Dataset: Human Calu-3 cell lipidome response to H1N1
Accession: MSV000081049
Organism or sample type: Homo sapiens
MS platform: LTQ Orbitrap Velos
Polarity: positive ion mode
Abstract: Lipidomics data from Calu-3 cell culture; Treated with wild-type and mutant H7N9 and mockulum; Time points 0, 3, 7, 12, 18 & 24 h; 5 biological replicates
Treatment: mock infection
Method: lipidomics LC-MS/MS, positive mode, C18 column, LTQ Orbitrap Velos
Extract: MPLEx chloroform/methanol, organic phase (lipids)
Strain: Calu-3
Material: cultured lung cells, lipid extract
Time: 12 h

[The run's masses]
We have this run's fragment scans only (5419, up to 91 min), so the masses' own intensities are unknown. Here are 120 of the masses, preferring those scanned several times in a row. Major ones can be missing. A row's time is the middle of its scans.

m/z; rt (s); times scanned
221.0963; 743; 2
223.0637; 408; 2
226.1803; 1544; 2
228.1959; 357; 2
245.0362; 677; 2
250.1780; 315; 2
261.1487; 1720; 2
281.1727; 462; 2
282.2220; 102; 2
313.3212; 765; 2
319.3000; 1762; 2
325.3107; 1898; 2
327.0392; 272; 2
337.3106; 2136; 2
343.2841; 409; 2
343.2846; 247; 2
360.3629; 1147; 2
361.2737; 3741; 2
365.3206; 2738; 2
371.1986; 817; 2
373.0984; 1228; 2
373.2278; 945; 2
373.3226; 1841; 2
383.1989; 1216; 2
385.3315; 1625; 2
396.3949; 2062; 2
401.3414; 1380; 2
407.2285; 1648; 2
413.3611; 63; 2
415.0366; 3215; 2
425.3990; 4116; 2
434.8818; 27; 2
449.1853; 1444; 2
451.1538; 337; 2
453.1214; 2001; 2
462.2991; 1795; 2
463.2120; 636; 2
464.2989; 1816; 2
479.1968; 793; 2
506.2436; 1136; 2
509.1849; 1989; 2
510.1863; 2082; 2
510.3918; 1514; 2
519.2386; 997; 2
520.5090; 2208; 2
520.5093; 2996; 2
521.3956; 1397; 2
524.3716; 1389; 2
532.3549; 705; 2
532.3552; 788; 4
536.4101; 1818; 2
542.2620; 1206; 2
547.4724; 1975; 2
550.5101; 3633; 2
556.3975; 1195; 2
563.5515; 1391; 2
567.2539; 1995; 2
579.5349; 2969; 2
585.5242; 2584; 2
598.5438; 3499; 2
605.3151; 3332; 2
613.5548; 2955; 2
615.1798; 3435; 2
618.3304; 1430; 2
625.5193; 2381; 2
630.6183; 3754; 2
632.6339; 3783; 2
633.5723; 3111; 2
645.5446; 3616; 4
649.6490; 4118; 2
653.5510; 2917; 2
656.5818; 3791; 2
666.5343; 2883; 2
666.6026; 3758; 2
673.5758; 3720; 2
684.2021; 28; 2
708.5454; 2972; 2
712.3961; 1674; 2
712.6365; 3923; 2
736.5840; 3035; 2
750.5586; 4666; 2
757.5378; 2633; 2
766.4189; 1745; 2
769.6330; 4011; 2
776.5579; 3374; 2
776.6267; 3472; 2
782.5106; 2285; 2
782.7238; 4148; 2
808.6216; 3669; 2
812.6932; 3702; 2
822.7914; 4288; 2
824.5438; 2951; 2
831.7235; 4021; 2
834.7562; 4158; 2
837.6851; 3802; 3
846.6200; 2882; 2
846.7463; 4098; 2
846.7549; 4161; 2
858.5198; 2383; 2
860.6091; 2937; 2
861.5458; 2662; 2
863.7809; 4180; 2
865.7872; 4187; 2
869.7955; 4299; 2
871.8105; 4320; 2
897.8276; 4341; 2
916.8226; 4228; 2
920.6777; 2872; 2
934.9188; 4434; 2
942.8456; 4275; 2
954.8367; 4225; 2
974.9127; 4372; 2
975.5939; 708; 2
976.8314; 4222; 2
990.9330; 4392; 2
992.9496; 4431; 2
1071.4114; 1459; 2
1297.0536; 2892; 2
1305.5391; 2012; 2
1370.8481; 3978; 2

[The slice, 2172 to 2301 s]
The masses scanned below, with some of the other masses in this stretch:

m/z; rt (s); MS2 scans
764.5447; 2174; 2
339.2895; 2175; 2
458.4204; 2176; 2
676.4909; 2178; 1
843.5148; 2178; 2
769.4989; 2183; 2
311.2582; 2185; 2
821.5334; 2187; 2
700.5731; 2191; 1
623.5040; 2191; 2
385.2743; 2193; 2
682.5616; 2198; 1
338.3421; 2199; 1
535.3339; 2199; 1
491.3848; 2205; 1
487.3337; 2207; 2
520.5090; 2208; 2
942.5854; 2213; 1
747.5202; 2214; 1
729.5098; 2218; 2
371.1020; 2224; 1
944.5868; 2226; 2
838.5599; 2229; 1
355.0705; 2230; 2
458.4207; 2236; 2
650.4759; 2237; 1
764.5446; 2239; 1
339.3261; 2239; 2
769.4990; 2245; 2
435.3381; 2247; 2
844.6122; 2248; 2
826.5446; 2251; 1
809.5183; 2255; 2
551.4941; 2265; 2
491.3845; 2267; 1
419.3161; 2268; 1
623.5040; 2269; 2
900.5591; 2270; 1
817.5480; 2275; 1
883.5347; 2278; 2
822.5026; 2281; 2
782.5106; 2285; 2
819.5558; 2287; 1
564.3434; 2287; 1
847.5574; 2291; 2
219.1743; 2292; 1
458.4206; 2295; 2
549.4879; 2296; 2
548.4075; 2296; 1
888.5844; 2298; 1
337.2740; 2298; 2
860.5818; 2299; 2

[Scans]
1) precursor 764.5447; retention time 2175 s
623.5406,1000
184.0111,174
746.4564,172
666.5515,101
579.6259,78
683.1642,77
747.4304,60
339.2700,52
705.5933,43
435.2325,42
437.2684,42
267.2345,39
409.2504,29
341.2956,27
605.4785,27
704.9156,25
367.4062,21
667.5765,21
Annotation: Peaks explained: 437.2684 C21H42O7P+, 339.2700 C24H35O+. Tentative composition C40H79NO10P+.

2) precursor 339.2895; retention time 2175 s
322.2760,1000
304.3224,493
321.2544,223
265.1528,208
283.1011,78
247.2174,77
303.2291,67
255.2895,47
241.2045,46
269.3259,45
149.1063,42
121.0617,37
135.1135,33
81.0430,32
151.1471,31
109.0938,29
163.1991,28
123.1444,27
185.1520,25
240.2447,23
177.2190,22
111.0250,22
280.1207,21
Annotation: Composition C21H39O3+; not identified further. This scan alone may not settle the call. Some main peaks are unassigned, so the spectrum may be mixed.

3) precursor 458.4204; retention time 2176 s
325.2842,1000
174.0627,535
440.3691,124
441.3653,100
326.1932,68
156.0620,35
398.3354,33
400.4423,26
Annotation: Composition C27H56NO4+; not identified further. This scan alone may not settle the call.

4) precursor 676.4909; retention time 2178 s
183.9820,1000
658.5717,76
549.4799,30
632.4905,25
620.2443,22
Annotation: Tentative composition C36H71NO8P+. This scan alone may not settle the call. Some main peaks are unassigned, so the spectrum may be mixed.

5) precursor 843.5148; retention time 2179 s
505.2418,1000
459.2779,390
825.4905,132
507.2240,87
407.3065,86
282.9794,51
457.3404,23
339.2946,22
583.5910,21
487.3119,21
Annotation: Tentative composition C46H77NaO10P+. This scan alone may not settle the call.

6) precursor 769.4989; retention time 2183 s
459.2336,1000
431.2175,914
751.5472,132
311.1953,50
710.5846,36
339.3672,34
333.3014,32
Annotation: Tentative composition C40H75NaO10P+. This scan alone may not settle the call.

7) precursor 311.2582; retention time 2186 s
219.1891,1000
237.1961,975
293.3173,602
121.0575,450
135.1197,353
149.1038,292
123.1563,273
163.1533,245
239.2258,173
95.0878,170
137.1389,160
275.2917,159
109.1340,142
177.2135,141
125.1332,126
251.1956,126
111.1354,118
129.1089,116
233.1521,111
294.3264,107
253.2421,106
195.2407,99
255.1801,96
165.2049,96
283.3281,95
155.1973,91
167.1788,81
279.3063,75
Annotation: Composition C19H35O3+; not identified further. This scan alone may not settle the call. Some main peaks are unassigned, so the spectrum may be mixed.

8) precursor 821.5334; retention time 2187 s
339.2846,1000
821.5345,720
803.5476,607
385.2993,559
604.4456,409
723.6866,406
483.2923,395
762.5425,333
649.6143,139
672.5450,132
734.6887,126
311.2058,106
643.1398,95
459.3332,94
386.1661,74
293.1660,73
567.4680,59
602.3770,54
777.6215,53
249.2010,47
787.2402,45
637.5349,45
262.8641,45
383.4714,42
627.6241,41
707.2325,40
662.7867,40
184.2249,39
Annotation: Tentative composition C46H78O10P+. This scan alone may not settle the call. Some main peaks are unassigned, so the spectrum may be mixed.

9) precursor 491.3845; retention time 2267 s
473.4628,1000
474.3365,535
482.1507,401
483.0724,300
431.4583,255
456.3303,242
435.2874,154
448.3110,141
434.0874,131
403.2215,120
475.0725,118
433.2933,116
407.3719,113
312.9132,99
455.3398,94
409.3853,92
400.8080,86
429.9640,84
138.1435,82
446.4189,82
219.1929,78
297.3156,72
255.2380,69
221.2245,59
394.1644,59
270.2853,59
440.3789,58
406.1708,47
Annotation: Tentative composition C29H51N2O4+. This scan alone may not settle the call. Some main peaks are unassigned, so the spectrum may be mixed.

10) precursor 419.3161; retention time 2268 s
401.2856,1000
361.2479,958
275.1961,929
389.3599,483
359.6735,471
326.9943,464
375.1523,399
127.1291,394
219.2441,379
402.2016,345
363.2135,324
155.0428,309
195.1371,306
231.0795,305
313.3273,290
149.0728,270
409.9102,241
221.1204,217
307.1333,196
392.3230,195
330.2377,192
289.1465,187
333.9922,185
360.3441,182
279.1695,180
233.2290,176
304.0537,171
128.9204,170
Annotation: Tentative composition C26H43O4+. This scan alone may not settle the call.

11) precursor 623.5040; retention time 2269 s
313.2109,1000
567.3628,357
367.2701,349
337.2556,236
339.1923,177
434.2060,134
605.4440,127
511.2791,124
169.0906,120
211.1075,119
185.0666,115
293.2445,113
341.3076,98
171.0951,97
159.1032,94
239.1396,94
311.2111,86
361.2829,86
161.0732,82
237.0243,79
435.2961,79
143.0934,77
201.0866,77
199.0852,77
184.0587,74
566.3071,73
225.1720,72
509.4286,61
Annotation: Composition C41H67O4+; not identified further. This scan alone may not settle the call.

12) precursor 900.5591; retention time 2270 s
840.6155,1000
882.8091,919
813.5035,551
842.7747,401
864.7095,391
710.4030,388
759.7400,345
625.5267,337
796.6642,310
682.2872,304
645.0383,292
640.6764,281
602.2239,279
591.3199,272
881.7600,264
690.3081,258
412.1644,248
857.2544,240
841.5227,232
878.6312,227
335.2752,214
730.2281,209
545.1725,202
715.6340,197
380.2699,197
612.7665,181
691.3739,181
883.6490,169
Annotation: Tentative composition C47H83NO13P+. This ion alone may not settle the call.

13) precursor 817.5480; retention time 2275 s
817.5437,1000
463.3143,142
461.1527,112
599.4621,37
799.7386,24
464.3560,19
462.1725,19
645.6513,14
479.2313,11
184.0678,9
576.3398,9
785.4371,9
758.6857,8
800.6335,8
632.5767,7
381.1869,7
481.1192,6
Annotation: Tentative composition C48H73N4O7+. This ion alone may not settle the call.

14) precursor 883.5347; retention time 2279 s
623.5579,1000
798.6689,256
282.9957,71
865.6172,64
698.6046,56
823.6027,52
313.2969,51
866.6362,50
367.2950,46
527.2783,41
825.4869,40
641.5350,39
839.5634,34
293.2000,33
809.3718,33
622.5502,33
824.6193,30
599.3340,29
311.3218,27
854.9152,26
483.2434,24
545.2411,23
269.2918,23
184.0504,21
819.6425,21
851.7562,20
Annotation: Probably PI 38:6, C47H79O13P, as [M+H]+. This scan alone may not settle the call.

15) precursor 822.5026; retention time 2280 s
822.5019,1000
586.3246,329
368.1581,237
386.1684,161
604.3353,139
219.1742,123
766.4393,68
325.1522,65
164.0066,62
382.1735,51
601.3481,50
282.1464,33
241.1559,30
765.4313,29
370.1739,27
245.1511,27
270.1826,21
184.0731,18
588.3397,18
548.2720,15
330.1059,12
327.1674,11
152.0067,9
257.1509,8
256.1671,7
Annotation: Fragments: 386.1684 C18H25N3NaO5+, 368.1581 C18H23N3NaO4+. Ion C48H69N3NaO7+, likely [M+Na]+ of C48H69N3O7; structure open.
Structure candidates for C48H69N3O7 [M+Na]+, most likely first: CC(C)(C)c1cc(Cn2c(=O)n(Cc3cc(C(C)(C)C)c(O)c(C(C)(C)C)c3)c(=O)n(Cc3cc(C(C)(C)C)c(O)c(C(C)(C)CO)c3)c2=O)cc(C(C)(C)C)c1O (in silico) (0.07); CC(C)(C)c1cc(Cn2c(=O)n(Cc3cc(C(C)(C)C)c(O)c(C(C)(C)C)c3)c(=O)n(C(O)c3cc(C(C)(C)C)c(O)c(C(C)(C)C)c3)c2=O)cc(C(C)(C)C)c1O (in silico) (0.04); CC(C)(C)c1cc(Cn2c(=O)n(Cc3cc(C(C)(C)C)c(O)c(C(C)(C)C)c3)c(=O)n(Cc3cc(C(C)(C)C)c(O)c(C(C)(C)C)c3O)c2=O)cc(C(C)(C)C)c1O (in silico) (0.04); other (0.85)

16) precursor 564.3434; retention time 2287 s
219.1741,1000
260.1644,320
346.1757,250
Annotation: Candidate ion formulas, none certain: C33H46N3O5+, score 0.27.

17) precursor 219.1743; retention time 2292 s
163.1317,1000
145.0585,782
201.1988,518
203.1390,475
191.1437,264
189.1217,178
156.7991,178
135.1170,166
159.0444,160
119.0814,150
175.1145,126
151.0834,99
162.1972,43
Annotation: Tentative composition C15H23O+. The call may need more than this one scan. Some main peaks are unassigned, so the spectrum may be mixed.

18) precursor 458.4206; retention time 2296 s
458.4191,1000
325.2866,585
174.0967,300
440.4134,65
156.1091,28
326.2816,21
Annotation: Composition C27H56NO4+; not identified further. This scan alone may not settle the call.

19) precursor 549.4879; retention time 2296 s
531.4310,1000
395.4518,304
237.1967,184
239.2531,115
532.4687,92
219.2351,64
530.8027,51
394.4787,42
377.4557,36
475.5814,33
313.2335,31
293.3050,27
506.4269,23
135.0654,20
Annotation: Composition C35H65O4+; not identified further. This scan alone may not settle the call. Some main peaks are unassigned, so the spectrum may be mixed.

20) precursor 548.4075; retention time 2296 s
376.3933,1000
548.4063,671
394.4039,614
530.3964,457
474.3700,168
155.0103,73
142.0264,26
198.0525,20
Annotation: Fragment formulas: 530.3964 C29H57NO5P+, 394.4039 C26H52NO+, 376.3933 C26H50N+. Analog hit: LPE O-18:2 | [M+H]+ | delta +84.0939 | +C6H12. So [M+H]+ of C29H58NO6P. Probably C6H12 more (longer chain); the site is not known. The scaffold is a hypothesis.

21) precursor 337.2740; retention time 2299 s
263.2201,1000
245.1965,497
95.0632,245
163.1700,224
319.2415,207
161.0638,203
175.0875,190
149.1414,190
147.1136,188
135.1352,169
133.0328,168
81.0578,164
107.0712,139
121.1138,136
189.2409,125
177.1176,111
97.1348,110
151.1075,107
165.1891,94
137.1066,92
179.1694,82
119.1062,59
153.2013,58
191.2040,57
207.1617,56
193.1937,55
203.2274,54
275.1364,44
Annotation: Composition C21H37O3+; not identified further. This scan alone may not settle the call. Some main peaks are unassigned, so the spectrum may be mixed.

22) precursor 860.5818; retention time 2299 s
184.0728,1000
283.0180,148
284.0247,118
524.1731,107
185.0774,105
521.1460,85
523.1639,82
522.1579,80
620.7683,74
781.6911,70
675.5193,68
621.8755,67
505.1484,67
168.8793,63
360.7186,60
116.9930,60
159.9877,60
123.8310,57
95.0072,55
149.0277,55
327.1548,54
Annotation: A weak lead: PS O-43:8, C49H82NO9P, [M+H]+. This scan alone may not settle the call.

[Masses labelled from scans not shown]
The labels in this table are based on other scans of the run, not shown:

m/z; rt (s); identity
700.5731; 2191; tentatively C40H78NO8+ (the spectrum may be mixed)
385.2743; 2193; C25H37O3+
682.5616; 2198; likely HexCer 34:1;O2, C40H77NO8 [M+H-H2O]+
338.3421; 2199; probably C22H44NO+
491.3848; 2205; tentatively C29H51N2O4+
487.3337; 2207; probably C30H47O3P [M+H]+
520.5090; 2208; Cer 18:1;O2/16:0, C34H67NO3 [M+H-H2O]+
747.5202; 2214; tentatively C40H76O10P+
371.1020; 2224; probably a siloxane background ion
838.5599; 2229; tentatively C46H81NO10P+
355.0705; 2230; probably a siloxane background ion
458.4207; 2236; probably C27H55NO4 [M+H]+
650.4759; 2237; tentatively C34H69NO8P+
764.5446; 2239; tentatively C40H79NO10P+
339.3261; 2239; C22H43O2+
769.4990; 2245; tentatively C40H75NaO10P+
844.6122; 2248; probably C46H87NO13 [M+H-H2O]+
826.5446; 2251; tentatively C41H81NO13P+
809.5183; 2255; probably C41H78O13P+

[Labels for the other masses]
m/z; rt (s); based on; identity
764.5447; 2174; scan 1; tentatively C40H79NO10P+
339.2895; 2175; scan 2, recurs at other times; probably C21H39O3+ (the spectrum may be mixed) (perhaps background, or a peak's tail)
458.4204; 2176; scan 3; probably C27H56NO4+
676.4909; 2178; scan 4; tentatively C36H71NO8P+ (the spectrum may be mixed)
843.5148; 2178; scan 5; tentatively C46H77NaO10P+
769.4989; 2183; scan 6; tentatively C40H75NaO10P+
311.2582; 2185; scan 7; probably C19H35O3+ (the spectrum may be mixed)
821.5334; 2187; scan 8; tentatively C46H78O10P+ (the spectrum may be mixed)
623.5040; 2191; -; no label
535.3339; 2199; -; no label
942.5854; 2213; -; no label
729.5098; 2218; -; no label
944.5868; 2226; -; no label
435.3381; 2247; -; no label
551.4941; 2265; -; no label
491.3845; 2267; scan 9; tentatively C29H51N2O4+ (the spectrum may be mixed)
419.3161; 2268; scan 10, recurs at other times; tentatively C26H43O4+ (perhaps background, or a peak's tail)
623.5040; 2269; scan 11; probably C41H67O4+
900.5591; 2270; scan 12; tentatively C47H83NO13P+
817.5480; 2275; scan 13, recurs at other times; tentatively C48H73N4O7+ (perhaps background, or a peak's tail)
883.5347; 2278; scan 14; likely PI 38:6, C47H79O13P [M+H]+
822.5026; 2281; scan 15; probably C48H69N3O7 [M+Na]+
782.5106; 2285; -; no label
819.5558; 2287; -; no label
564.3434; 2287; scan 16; no label
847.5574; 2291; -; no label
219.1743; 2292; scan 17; tentatively C15H23O+ (the spectrum may be mixed)
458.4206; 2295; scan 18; probably C27H56NO4+
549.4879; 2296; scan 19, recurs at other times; probably C35H65O4+ (the spectrum may be mixed) (perhaps background, or a peak's tail)
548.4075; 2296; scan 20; probably C29H58NO6P [M+H]+
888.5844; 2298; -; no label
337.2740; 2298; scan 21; probably C21H37O3+ (the spectrum may be mixed)
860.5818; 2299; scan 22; tentatively PS O-43:8, C49H82NO9P [M+H]+